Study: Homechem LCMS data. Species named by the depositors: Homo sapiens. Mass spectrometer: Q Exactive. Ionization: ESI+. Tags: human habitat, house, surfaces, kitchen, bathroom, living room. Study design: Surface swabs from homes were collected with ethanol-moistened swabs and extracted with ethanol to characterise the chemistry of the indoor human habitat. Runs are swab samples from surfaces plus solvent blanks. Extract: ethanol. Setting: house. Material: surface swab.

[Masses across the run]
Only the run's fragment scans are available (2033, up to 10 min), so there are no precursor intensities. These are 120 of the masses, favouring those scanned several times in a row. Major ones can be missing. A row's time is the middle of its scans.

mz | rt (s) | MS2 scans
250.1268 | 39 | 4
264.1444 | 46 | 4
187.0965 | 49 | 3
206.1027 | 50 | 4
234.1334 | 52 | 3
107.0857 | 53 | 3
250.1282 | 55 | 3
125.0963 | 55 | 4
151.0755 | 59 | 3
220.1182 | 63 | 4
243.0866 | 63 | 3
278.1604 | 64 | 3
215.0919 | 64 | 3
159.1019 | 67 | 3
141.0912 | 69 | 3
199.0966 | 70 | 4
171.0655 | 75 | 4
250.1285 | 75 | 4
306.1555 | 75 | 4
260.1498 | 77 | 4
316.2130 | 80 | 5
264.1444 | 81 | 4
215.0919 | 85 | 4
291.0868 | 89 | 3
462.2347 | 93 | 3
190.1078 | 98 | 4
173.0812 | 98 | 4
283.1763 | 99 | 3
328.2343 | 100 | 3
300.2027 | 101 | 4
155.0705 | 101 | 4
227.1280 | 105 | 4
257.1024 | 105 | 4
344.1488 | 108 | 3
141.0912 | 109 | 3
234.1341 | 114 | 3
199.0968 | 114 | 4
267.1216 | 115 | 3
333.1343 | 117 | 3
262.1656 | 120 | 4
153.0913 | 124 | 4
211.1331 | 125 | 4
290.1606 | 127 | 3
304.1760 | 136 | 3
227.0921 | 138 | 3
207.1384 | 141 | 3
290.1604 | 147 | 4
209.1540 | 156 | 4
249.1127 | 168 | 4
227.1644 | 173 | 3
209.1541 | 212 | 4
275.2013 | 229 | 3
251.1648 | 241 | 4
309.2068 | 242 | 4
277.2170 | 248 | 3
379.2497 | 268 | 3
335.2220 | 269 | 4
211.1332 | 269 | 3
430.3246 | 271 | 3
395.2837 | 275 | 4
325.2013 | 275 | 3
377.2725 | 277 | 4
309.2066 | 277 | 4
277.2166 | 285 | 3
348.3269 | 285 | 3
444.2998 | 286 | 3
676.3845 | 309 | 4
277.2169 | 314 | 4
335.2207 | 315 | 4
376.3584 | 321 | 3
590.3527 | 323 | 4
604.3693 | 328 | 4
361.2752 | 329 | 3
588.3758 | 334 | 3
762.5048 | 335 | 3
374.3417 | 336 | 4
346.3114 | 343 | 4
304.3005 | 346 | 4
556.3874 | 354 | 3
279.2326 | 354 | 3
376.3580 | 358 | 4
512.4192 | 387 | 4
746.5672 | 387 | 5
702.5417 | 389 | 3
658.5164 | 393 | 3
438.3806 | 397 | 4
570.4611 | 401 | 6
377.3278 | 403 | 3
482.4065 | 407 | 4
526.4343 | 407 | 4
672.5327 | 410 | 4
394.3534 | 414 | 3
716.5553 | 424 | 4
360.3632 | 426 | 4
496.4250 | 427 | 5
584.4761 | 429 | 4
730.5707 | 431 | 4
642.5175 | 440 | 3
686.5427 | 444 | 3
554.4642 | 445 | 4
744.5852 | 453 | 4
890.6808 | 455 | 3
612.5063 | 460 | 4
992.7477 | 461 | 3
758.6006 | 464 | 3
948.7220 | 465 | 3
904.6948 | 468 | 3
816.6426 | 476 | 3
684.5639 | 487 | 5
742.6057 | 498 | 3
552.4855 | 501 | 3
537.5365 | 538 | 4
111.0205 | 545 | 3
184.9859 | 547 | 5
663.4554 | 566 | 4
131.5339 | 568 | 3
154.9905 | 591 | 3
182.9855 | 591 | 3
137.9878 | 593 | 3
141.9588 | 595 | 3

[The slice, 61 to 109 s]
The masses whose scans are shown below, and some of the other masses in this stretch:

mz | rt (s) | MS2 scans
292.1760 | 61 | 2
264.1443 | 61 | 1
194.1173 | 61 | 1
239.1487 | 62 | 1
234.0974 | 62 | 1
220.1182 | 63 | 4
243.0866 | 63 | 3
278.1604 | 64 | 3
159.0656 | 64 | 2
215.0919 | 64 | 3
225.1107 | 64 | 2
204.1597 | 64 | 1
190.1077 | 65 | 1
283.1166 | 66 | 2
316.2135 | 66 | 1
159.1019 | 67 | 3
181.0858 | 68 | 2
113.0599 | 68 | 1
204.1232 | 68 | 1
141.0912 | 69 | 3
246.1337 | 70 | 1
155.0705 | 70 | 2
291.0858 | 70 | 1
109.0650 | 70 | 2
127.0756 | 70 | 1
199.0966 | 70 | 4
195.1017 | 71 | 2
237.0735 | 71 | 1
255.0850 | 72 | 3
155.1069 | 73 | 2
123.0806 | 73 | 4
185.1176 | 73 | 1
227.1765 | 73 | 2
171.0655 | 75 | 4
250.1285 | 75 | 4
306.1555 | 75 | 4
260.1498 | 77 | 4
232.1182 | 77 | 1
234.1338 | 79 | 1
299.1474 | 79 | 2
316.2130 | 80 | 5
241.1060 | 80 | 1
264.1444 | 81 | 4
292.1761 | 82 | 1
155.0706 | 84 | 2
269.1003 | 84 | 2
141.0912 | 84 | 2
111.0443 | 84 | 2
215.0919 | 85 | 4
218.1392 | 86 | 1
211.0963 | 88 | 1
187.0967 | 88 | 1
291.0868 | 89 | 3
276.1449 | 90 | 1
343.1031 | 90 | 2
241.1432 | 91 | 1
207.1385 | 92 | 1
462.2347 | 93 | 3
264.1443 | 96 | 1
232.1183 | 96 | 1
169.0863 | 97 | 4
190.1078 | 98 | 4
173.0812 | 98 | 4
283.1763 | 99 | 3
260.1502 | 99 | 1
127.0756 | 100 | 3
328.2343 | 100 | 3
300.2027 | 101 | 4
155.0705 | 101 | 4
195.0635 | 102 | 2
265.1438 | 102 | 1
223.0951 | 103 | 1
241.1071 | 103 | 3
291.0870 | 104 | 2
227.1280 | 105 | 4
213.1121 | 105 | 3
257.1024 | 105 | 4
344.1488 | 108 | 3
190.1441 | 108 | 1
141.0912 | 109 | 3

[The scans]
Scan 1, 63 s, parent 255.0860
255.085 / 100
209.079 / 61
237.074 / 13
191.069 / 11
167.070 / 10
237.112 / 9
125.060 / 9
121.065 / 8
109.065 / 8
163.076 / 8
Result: Mass differences fit CH2O2 to 209.079, CH2O2 + H2O to 191.069. Low-mass fragments fit 125.060 C7H9O2+, 121.065 C8H9O+, 109.065 C7H9O+.

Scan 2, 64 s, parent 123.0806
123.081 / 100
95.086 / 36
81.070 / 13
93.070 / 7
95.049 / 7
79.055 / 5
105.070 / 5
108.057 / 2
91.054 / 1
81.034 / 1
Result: The ion is C8H11O+. Confidence 1.00.
Peak formulas, by exact mass:
105.070 C8H9+ (loss of H2O)
95.086 C7H11+ (loss of CO)
95.049 C6H7O+ (loss of C2H4)
93.070 C7H9+ (loss of CH2O)
81.070 C6H9+ (loss of C2H2O)
79.055 C6H7+ (loss of C2H4O)

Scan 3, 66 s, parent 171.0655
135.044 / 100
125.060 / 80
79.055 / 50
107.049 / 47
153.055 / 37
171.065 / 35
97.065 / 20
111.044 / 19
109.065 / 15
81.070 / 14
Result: Likely formula C8H10O4 ([M+H]+, ion C8H11O4+). Confidence 0.79.
Peak formulas, by exact mass:
171.065 precursor
153.055 C8H9O3+ (loss of H2O)
135.044 C8H7O2+ (loss of 2 H2O)
125.060 C7H9O2+ (loss of CH2O2)
111.044 C6H7O2+ (loss of C2H4O2)
109.065 C7H9O+ (loss of CH2O3)
107.049 C7H7O+ (loss of CH2O2 + H2O)
97.065 C6H9O+ (loss of C2H2O3)
81.070 C6H9+ (loss of C2H2O4)
79.055 C6H7+ (loss of C2H4O4)

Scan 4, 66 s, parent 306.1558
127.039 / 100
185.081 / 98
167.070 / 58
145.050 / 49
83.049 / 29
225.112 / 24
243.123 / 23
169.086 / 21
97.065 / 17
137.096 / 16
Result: Likely formula C13H20O7 ([M+NH4]+, ion C13H24NO7+). Confidence 0.94.
Peak formulas, by exact mass:
243.123 C12H19O5+ (loss of CH5NO2)
225.112 C12H17O4+
185.081 C9H13O4+
169.086 C9H13O3+
167.070 C9H11O3+
145.050 C6H9O4+
137.096 C9H13O+
127.039 C6H7O3+
97.065 C6H9O+
83.049 C5H7O+

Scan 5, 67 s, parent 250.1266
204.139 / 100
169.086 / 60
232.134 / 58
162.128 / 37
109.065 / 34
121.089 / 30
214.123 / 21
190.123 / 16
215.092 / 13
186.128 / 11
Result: Low-mass fragments fit 162.128 C11H16N+, 109.065 C7H9O+.

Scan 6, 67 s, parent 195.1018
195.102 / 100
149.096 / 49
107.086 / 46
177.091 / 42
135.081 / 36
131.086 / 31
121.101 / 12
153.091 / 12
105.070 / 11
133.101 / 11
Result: The ion is C11H15O3+. Confidence 1.00.
Peak formulas, by exact mass:
195.102 precursor
177.091 C11H13O2+ (loss of H2O)
153.091 C9H13O2+ (loss of C2H2O)
149.096 C10H13O+ (loss of CH2O2)
135.081 C9H11O+ (loss of C2H4O2)
133.101 C10H13+ (loss of CH2O3)
131.086 C10H11+ (loss of CH2O2 + H2O)
107.086 C8H11+ (loss of C3H4O3)
105.070 C8H9+ (loss of C3H6O3)

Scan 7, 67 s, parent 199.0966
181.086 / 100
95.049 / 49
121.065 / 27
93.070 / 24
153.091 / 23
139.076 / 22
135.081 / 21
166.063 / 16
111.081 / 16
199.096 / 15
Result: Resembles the [M+H]+ spectrum of 7,8-dihydroxy-3,5,7-trimethyl-8,8a-dihydro-1H-isochromen-6(7H)-one (CC1=CC2=C(C)C(=O)C(C)(O)C(O)C2CO1, m/z 225.1121); the precursor differs by -C2H2. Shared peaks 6, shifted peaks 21. So [M+H]+ of C10H14O4. The link is tentative.
Peak formulas, by exact mass:
199.096 precursor
181.086 C10H13O3+ (loss of H2O)
153.091 C9H13O2+ (loss of CH2O2)
139.076 C8H11O2+ (loss of C2H4O2)
135.081 C9H11O+ (loss of CH2O2 + H2O)
121.065 C8H9O+ (loss of C2H6O3)
111.081 C7H11O+ (loss of C3H4O3)
95.049 C6H7O+
93.070 C7H9+

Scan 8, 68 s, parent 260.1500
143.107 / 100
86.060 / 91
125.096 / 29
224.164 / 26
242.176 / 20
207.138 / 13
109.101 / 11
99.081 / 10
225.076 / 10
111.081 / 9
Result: Best ion formula, uncertain: C12H22NO5+. Confidence 0.51.
Peak formulas, by exact mass:
143.107 C8H15O2+
125.096 C8H13O+
111.081 C7H11O+
109.101 C8H13+
99.081 C6H11O+
86.060 C4H8NO+

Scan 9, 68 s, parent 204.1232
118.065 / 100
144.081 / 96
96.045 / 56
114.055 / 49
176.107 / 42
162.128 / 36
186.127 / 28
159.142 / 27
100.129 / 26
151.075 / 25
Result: Best ion formula, uncertain: C9H18NO4+.

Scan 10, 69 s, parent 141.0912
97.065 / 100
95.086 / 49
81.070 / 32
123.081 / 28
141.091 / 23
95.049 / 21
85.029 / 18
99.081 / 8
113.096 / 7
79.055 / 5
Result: The ion is C8H13O2+. Confidence 1.00.
Chance of each structure:
3-(oxan-2-yl)propanoic acid, O=C(O)CCC1CCCCO1 as [M+H-H2O]+ 22%
Dimedone, CC1(C)CC(=O)CC(=O)C1 as [M+H]+ 10%
5-(1-hydroxy-2-methylpropyl)oxolan-2-one, CC(C)C(O)C1CCC(=O)O1 as [M+H-H2O]+ 6%
other 62%
Peak formulas, by exact mass:
141.091 precursor
113.096 C7H13O+ (loss of CO)
99.081 C6H11O+ (loss of C2H2O)
97.065 C6H9O+ (loss of C2H4O)
95.086 C7H11+ (loss of CH2O2)
95.049 C6H7O+ (loss of C2H6O)
85.029 C4H5O2+ (loss of C4H8)
81.070 C6H9+ (loss of C2H4O2)
79.055 C6H7+ (loss of C2H6O2)

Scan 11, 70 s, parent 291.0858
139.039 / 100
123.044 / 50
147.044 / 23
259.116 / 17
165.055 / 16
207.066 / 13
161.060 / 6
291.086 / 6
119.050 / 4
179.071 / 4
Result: Level 2: epicatechin | C15H14O6 | [M+H]+ | Oc1cc(O)c2c(c1)OC(c1ccc(O)c(O)c1)C(O)C2 Ambiguous: 3`,4,4`,5,7-Pentahydroxyflavan (Oc1cc(O)c2c(c1)OC(c1ccc(O)c(O)c1)CC2O) fits too. Compound class: Phenylpropanoids and polyketides > Flavonoids.
Peak formulas, by exact mass:
291.086 precursor
207.066 C11H11O4+ (loss of C4H4O2)
179.071 C10H11O3+
165.055 C9H9O3+
161.060 C10H9O2+
147.044 C9H7O2+
139.039 C7H7O3+
123.044 C7H7O2+
119.050 C8H7O+

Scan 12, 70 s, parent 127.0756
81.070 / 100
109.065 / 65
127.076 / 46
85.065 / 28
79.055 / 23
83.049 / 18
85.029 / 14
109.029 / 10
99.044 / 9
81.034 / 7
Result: The ion is C7H11O2+. Confidence 1.00.
Peak formulas, by exact mass:
127.076 precursor
109.065 C7H9O+ (loss of H2O)
99.044 C5H7O2+ (loss of C2H4)
85.065 C5H9O+ (loss of C2H2O)
85.029 C4H5O2+ (loss of C3H6)
83.049 C5H7O+ (loss of C2H4O)
81.070 C6H9+ (loss of CH2O2)
81.034 C5H5O+ (loss of C2H6O)
79.055 C6H7+ (loss of CH4O2)

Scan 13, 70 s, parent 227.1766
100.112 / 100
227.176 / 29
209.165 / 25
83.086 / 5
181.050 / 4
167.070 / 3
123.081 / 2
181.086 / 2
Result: [M+H]+ of C12H22N2O2; best candidate, uncertain: 1,8-diazacyclotetradecane-2,7-dione, O=C1CCCCC(=O)NCCCCCCN1. Confidence 0.63.
Chance of each structure for C12H22N2O2 [M+H]+:
1,8-diazacyclotetradecane-2,7-dione, O=C1CCCCC(=O)NCCCCCCN1 63%
other 37%
Peak formulas, by exact mass:
227.176 precursor
209.165 C12H21N2O+ (loss of H2O)
100.112 C6H14N+
83.086 C6H11+

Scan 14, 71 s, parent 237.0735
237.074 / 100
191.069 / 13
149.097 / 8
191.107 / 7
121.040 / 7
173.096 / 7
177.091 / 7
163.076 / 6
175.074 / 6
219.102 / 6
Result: Likely formula C10H14O5 ([M+Na]+, ion C10H14NaO5+). Confidence 0.95.
Peak formulas, by exact mass:
237.074 precursor
163.076 C10H11O2+

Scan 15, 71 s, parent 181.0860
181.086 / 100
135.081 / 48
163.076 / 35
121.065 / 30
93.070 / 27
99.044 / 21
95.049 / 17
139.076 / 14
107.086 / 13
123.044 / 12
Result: Comes out with scan 7, and the two masses fit one molecule, C10H14O4, as [M+H]+ there and [M+H-H2O]+ here. The ion is then C10H13O3+.
Peak formulas, by exact mass:
181.086 precursor
163.076 C10H11O2+ (loss of H2O)
139.076 C8H11O2+ (loss of C2H2O)
135.081 C9H11O+ (loss of CH2O2)
123.044 C7H7O2+ (loss of C3H6O)
121.065 C8H9O+ (loss of C2H4O2)
107.086 C8H11+ (loss of C2H2O3)
99.044 C5H7O2+ (loss of C5H6O)
95.049 C6H7O+ (loss of C4H6O2)
93.070 C7H9+ (loss of C3H4O3)

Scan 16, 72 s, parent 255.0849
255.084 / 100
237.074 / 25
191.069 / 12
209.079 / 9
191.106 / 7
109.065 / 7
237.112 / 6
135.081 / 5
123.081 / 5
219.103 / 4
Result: Likely formula C10H16O6 ([M+Na]+, ion C10H16NaO6+). Confidence 0.80.
Peak formulas, by exact mass:
255.084 precursor
237.074 C10H14NaO5+ (loss of H2O)
209.079 C9H14NaO4+ (loss of CH2O2)
191.069 C9H12NaO3+ (loss of CH2O2 + H2O)
135.081 C9H11O+
109.065 C7H9O+

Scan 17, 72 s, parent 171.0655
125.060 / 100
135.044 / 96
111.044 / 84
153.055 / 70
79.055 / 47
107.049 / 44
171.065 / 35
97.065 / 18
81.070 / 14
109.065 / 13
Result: Likely formula C8H10O4 ([M+H]+, ion C8H11O4+). Confidence 0.79.
Peak formulas, by exact mass:
171.065 precursor
153.055 C8H9O3+ (loss of H2O)
135.044 C8H7O2+ (loss of 2 H2O)
125.060 C7H9O2+ (loss of CH2O2)
111.044 C6H7O2+ (loss of C2H4O2)
109.065 C7H9O+ (loss of CH2O3)
107.049 C7H7O+ (loss of CH2O2 + H2O)
97.065 C6H9O+ (loss of C2H2O3)
81.070 C6H9+ (loss of C2H2O4)
79.055 C6H7+ (loss of C2H4O4)

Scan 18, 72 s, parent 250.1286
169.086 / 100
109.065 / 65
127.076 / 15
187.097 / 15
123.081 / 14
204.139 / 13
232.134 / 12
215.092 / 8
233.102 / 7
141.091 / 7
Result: The ion is C10H20NO6+. Confidence 1.00.
Peak formulas, by exact mass:
233.102 C10H17O6+ (loss of NH3)
215.092 C10H15O5+ (loss of H2O + NH3)
187.097 C9H15O4+ (loss of CH5NO2)
169.086 C9H13O3+
141.091 C8H13O2+
127.076 C7H11O2+
109.065 C7H9O+

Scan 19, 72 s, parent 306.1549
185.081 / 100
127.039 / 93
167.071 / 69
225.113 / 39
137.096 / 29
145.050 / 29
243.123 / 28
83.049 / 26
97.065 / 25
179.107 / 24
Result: Likely formula C13H20O7 ([M+NH4]+, ion C13H24NO7+). Confidence 0.94.
Peak formulas, by exact mass:
243.123 C12H19O5+ (loss of CH5NO2)
225.113 C12H17O4+
185.081 C9H13O4+
179.107 C11H15O2+
167.071 C9H11O3+
145.050 C6H9O4+
137.096 C9H13O+
127.039 C6H7O3+
97.065 C6H9O+
83.049 C5H7O+

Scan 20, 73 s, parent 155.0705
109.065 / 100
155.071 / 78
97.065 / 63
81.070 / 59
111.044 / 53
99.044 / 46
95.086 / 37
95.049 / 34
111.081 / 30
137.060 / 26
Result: The ion is C8H11O3+. Confidence 0.99.
Peak formulas, by exact mass:
155.071 precursor
137.060 C8H9O2+ (loss of H2O)
111.081 C7H11O+ (loss of CO2)
111.044 C6H7O2+ (loss of C2H4O)
109.065 C7H9O+ (loss of CH2O2)
99.044 C5H7O2+ (loss of C3H4O)
97.065 C6H9O+ (loss of C2H2O2)
95.049 C6H7O+ (loss of C2H4O2)
81.070 C6H9+ (loss of C2H2O3)

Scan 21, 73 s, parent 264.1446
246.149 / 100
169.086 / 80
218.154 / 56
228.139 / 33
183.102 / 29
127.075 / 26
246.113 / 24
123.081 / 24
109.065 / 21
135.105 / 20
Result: Likely formula C11H18O6 ([M+NH4]+, ion C11H22NO6+).

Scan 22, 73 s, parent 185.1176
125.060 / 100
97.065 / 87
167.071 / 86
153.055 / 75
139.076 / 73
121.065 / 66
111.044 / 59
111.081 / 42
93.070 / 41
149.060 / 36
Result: Likely formula C10H16O3 ([M+H]+, ion C10H17O3+). Confidence 0.77.
Peak formulas, by exact mass:
139.076 C8H11O2+ (loss of C2H6O)
125.060 C7H9O2+ (loss of C3H8O)
121.065 C8H9O+
111.081 C7H11O+ (loss of C3H6O2)
111.044 C6H7O2+ (loss of C4H10O)
97.065 C6H9O+ (loss of C4H8O2)
93.070 C7H9+ (loss of C3H8O3)

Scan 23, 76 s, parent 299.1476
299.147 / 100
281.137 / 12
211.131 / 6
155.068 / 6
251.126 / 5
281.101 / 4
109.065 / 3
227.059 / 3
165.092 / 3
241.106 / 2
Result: Best ion formula, uncertain: C13H24NaO6+. A better scan would help confirm this. Confidence 0.87.
Peak formulas, by exact mass:
299.147 precursor
281.137 C13H22NaO5+ (loss of H2O)
251.126 C12H20NaO4+ (loss of CH4O2)
211.131 C10H20NaO3+ (loss of C3H4O3)
165.092 C10H13O2+
155.068 C6H12NaO3+
109.065 C7H9O+

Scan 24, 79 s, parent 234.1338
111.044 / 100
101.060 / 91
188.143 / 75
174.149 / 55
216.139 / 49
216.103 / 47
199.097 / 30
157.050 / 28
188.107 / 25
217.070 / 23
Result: The ion is C10H20NO5+. A better scan would help confirm this. Confidence 0.91.
Peak formulas, by exact mass:
199.097 C10H15O4+ (loss of H2O + NH3)
157.050 C7H9O4+
111.044 C6H7O2+
101.060 C5H9O2+

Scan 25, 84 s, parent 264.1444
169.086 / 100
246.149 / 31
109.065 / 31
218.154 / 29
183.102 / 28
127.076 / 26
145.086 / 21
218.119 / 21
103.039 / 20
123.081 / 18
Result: Likely formula C11H18O6 ([M+NH4]+, ion C11H22NO6+). Confidence 0.76.
Peak formulas, by exact mass:
183.102 C10H15O3+
169.086 C9H13O3+
145.086 C7H13O3+
127.076 C7H11O2+
109.065 C7H9O+
103.039 C4H7O3+

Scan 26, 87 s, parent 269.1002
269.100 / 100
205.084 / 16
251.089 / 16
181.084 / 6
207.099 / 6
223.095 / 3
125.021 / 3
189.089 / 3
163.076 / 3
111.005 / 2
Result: This mass peaks at the same time as that of scan 21, and together they fit one molecule, C11H18O6, as [M+NH4]+ there and [M+Na]+ here. So this ion is probably C11H18NaO6+.
Peak formulas, by exact mass:
269.100 precursor
251.089 C11H16NaO5+ (loss of H2O)
223.095 C10H16NaO4+ (loss of CH2O2)
207.099 C10H16NaO3+ (loss of CH2O3)
205.084 C10H14NaO3+ (loss of CH2O2 + H2O)
189.089 C10H14NaO2+ (loss of CH4O4)
181.084 C8H14NaO3+ (loss of C3H4O3)
163.076 C10H11O2+
125.021 C4H6NaO3+
111.005 C3H4NaO3+

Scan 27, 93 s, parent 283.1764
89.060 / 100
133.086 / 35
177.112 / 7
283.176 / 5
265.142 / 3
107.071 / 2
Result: Hexaethylene glycol, C12H26O7, [M+H]+, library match (level 2). SMILES OCCOCCOCCOCCOCCOCCO. (Organic oxygen compounds > Organooxygen compounds).
Peak formulas, by exact mass:
283.176 precursor
177.112 C8H17O4+
133.086 C6H13O3+
89.060 C4H9O2+

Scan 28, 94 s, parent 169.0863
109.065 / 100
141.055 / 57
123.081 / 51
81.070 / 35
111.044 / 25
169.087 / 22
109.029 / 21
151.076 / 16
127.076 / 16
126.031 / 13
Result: The ion is C9H13O3+. Confidence 1.00.
Peak formulas, by exact mass:
169.087 precursor
151.076 C9H11O2+ (loss of H2O)
141.055 C7H9O3+ (loss of C2H4)
127.076 C7H11O2+ (loss of C2H2O)
126.031 C6H6O3+•
111.044 C6H7O2+ (loss of C3H6O)
109.065 C7H9O+ (loss of C2H4O2)
109.029 C6H5O2+ (loss of C3H8O)
81.070 C6H9+ (loss of C3H4O3)

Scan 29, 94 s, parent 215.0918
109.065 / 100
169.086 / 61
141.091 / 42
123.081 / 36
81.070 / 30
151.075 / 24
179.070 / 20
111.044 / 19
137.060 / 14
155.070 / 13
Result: The ion is C10H15O5+. Confidence 0.99.
Peak formulas, by exact mass:
179.070 C10H11O3+ (loss of 2 H2O)
169.086 C9H13O3+ (loss of CH2O2)
155.070 C8H11O3+ (loss of C2H4O2)
151.075 C9H11O2+ (loss of CH2O2 + H2O)
141.091 C8H13O2+ (loss of C2H2O3)
137.060 C8H9O2+ (loss of C2H6O3)
111.044 C6H7O2+
109.065 C7H9O+
81.070 C6H9+

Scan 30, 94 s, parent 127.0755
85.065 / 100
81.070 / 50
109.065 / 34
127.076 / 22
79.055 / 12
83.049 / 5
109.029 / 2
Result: The ion is C7H11O2+. Confidence 1.00.
Peak formulas, by exact mass:
127.076 precursor
109.065 C7H9O+ (loss of H2O)
85.065 C5H9O+ (loss of C2H2O)
83.049 C5H7O+ (loss of C2H4O)
81.070 C6H9+ (loss of CH2O2)
79.055 C6H7+ (loss of CH4O2)

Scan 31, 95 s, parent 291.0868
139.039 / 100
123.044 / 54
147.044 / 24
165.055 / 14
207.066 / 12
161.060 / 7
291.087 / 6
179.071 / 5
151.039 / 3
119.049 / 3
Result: epicatechin, C15H14O6, [M+H]+, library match (level 2). SMILES Oc1cc(O)cc2c1CC(O)C(c1ccc(O)c(O)c1)O2 Could also be 3`,4,4`,5,7-Pentahydroxyflavan (Oc1cc(O)c2c(c1)OC(c1ccc(O)c(O)c1)CC2O).
Peak formulas, by exact mass:
291.087 precursor
207.066 C11H11O4+ (loss of C4H4O2)
179.071 C10H11O3+
165.055 C9H9O3+
161.060 C10H9O2+
151.039 C8H7O3+
147.044 C9H7O2+
139.039 C7H7O3+
123.044 C7H7O2+
119.049 C8H7O+

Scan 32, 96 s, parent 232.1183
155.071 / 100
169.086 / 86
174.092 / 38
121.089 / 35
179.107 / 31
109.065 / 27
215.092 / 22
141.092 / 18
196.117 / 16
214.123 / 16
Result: Best ion formula, uncertain: C10H18NO5+. A better scan would help confirm this. Confidence 0.82.
Peak formulas, by exact mass:
215.092 C10H15O5+ (loss of NH3)
169.086 C9H13O3+ (loss of CH5NO2)
155.071 C8H11O3+ (loss of C2H7NO2)
141.092 C8H13O2+ (loss of C2H5NO3)
109.065 C7H9O+

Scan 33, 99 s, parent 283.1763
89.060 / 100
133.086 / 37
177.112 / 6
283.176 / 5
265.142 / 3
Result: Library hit: Hexaethylene glycol; C12H26O7; [M+H]+; OCCOCCOCCOCCOCCOCCO.
Peak formulas, by exact mass:
283.176 precursor
177.112 C8H17O4+
133.086 C6H13O3+
89.060 C4H9O2+

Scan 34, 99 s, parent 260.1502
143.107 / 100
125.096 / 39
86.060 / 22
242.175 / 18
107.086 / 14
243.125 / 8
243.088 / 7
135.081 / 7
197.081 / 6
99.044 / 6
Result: Best ion formula, uncertain: C12H22NO5+. Confidence 0.51.
Peak formulas, by exact mass:
197.081 C10H13O4+
143.107 C8H15O2+
135.081 C9H11O+
125.096 C8H13O+
107.086 C8H11+
99.044 C5H7O2+
86.060 C4H8NO+

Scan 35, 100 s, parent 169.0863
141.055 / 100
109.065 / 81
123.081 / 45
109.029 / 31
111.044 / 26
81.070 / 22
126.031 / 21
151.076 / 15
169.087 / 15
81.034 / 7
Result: The ion is C9H13O3+. Confidence 1.00.
Peak formulas, by exact mass:
169.087 precursor
151.076 C9H11O2+ (loss of H2O)
141.055 C7H9O3+ (loss of C2H4)
126.031 C6H6O3+•
111.044 C6H7O2+ (loss of C3H6O)
109.065 C7H9O+ (loss of C2H4O2)
109.029 C6H5O2+ (loss of C3H8O)
81.070 C6H9+ (loss of C3H4O3)
81.034 C5H5O+ (loss of C4H8O2)

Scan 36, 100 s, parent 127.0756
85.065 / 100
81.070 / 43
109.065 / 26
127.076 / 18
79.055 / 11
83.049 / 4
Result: The ion is C7H11O2+. Confidence 1.00.
Peak formulas, by exact mass:
127.076 precursor
109.065 C7H9O+ (loss of H2O)
85.065 C5H9O+ (loss of C2H2O)
81.070 C6H9+ (loss of CH2O2)
79.055 C6H7+ (loss of CH4O2)

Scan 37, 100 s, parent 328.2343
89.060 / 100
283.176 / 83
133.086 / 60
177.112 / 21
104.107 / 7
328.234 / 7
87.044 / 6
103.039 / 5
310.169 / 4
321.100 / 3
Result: [M+NH4]+ of C14H30O7; best candidate, uncertain: CCOCCOCCOCCOCCOCCOCCO. Confidence 0.62. Likely class: Organooxygen compounds.
Chance of each structure for C14H30O7 [M+NH4]+:
CCOCCOCCOCCOCCOCCOCCO 62%
other 38%
Peak formulas, by exact mass:
328.234 precursor
283.176 C12H27O7+ (loss of C2H7N)
177.112 C8H17O4+
133.086 C6H13O3+
103.039 C4H7O3+
89.060 C4H9O2+
87.044 C4H7O2+

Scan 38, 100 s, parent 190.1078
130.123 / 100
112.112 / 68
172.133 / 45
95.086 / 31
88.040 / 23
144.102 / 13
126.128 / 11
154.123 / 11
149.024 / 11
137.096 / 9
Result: Best ion formula, uncertain: C8H16NO4+. Confidence 0.81. Likely class: Carboxylic acids and derivatives.
Peak formulas, by exact mass:
144.102 C7H14NO2+ (loss of CH2O2)
112.112 C7H14N+ (loss of CH2O4)
95.086 C7H11+ (loss of CH5NO4)
88.040 C3H6NO2+

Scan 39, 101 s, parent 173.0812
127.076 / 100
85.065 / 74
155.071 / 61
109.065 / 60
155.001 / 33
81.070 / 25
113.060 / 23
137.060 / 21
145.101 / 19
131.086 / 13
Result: Likely formula C8H12O4 ([M+H]+, ion C8H13O4+). Confidence 0.82.
Peak formulas, by exact mass:
155.071 C8H11O3+ (loss of H2O)
137.060 C8H9O2+ (loss of 2 H2O)
127.076 C7H11O2+ (loss of CH2O2)
113.060 C6H9O2+ (loss of C2H4O2)
109.065 C7H9O+ (loss of CH2O2 + H2O)
85.065 C5H9O+ (loss of C3H4O3)
81.070 C6H9+ (loss of C2H4O4)

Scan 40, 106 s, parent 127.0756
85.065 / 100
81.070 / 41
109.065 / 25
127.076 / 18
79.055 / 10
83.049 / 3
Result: The ion is C7H11O2+. Confidence 1.00.
Peak formulas, by exact mass:
127.076 precursor
109.065 C7H9O+ (loss of H2O)
85.065 C5H9O+ (loss of C2H2O)
81.070 C6H9+ (loss of CH2O2)
79.055 C6H7+ (loss of CH4O2)

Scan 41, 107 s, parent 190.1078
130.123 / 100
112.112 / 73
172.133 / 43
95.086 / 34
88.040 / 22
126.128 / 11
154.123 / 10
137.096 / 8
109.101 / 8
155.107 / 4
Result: Best ion formula, uncertain: C8H16NO4+. Confidence 0.81. Likely class: Carboxylic acids and derivatives.
Peak formulas, by exact mass:
112.112 C7H14N+ (loss of CH2O4)
95.086 C7H11+ (loss of CH5NO4)
88.040 C3H6NO2+

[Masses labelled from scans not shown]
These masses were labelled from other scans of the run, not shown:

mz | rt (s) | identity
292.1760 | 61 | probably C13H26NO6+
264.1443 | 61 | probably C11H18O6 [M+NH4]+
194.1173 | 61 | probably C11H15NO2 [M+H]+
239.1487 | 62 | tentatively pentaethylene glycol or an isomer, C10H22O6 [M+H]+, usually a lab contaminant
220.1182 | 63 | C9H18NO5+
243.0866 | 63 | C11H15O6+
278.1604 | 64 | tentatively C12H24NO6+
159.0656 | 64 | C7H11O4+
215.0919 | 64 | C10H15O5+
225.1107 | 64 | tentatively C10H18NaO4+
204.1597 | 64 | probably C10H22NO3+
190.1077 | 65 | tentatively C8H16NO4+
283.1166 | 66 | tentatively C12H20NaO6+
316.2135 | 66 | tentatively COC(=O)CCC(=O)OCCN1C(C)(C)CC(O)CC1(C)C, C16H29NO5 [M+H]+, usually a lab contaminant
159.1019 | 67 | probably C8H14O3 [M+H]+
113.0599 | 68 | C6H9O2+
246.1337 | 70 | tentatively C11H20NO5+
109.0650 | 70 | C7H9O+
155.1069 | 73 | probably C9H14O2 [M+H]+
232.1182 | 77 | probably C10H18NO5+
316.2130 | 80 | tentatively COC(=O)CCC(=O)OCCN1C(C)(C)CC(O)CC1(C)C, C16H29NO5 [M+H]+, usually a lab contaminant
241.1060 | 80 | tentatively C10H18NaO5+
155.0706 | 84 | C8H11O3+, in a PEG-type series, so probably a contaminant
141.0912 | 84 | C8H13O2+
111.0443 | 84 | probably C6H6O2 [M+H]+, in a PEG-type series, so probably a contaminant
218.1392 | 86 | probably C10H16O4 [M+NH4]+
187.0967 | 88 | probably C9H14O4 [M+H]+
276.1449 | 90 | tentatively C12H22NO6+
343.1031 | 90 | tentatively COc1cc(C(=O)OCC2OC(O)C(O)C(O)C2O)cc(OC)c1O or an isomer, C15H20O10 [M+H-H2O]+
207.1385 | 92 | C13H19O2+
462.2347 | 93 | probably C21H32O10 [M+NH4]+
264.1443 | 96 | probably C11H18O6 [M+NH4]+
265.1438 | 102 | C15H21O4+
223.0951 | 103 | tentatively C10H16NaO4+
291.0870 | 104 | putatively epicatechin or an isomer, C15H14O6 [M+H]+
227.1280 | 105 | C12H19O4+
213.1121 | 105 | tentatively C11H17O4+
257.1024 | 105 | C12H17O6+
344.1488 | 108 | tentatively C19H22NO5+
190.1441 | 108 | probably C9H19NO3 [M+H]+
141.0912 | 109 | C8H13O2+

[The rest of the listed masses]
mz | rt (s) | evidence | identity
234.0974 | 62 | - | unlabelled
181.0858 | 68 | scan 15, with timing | probably [M+H-H2O]+ of the molecule that gives 199.0966 (C10H14O4), in a PEG-type series, so probably a contaminant
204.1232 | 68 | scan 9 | tentatively C9H18NO4+
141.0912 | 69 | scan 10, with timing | probably [M+H-H2O]+ of the molecule that gives 159.1019 (C8H14O3)
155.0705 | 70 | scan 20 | C8H11O3+, in a PEG-type series, so probably a contaminant
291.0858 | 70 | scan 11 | putatively epicatechin or an isomer, C15H14O6 [M+H]+
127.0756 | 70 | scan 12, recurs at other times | C7H11O2+ (perhaps background, or a peak's tail)
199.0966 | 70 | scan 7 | probably C10H14O4 [M+H]+, in a PEG-type series, so probably a contaminant
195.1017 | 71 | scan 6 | C11H15O3+
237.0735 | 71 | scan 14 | probably C10H14O5 [M+Na]+
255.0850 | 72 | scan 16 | probably C10H16O6 [M+Na]+
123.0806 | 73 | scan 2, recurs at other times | C8H11O+ (perhaps background, or a peak's tail)
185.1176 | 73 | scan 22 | probably C10H16O3 [M+H]+
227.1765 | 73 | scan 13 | tentatively 1,8-diazacyclotetradecane-2,7-dione, C12H22N2O2 [M+H]+, usually a lab contaminant
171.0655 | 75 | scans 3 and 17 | probably C8H10O4 [M+H]+
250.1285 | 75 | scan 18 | C10H20NO6+
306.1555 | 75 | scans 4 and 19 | probably C13H20O7 [M+NH4]+
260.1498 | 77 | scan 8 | tentatively C12H22NO5+
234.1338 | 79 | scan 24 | probably C10H20NO5+
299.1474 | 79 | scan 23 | tentatively C13H24NaO6+
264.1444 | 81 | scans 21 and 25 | probably C11H18O6 [M+NH4]+
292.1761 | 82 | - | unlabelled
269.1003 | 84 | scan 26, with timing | probably [M+Na]+ of the molecule that gives 264.1444 (C11H18O6)
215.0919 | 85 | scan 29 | C10H15O5+
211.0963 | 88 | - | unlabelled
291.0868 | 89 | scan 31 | putatively epicatechin or an isomer, C15H14O6 [M+H]+
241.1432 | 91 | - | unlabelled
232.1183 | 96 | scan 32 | tentatively C10H18NO5+
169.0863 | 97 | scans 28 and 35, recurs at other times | C9H13O3+ (perhaps background, or a peak's tail)
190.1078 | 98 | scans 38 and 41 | tentatively C8H16NO4+
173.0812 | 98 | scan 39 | probably C8H12O4 [M+H]+
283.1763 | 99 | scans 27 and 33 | putatively Hexaethylene glycol, C12H26O7 [M+H]+, usually a lab contaminant
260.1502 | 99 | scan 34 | tentatively C12H22NO5+
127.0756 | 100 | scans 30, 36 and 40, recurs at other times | C7H11O2+ (perhaps background, or a peak's tail)
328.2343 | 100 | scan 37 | tentatively CCOCCOCCOCCOCCOCCOCCO, C14H30O7 [M+NH4]+, usually a lab contaminant
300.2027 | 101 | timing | probably [M+NH4]+ of the molecule that gives 283.1763 (putatively Hexaethylene glycol), usually a lab contaminant
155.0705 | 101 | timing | probably [M+H-H2O]+ of the molecule that gives 173.0812 (C8H12O4)
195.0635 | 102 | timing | probably [M+Na]+ of the molecule that gives 173.0812 (C8H12O4)
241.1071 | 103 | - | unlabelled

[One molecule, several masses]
- At 67 s, 2 masses probably come from one molecule, C8H14O3: 159.1019 [M+H]+ and 141.0912 [M+H-H2O]+.
- At 70 s, 2 masses probably come from one molecule, C10H14O4, in a PEG-type series, so probably a contaminant: 199.0966 [M+H]+ and 181.0858 [M+H-H2O]+.
- At 81 s, 2 masses probably come from one molecule, C11H18O6: 264.1444 [M+NH4]+ and 269.1003 [M+Na]+.
- At 98 s, 3 masses probably come from one molecule, C8H12O4: 173.0812 [M+H]+, 195.0635 [M+Na]+ and 155.0705 [M+H-H2O]+.
- At 99 s, 2 masses probably come from one molecule, putatively Hexaethylene glycol (C12H26O7), usually a lab contaminant: 283.1763 [M+H]+ and 300.2027 [M+NH4]+.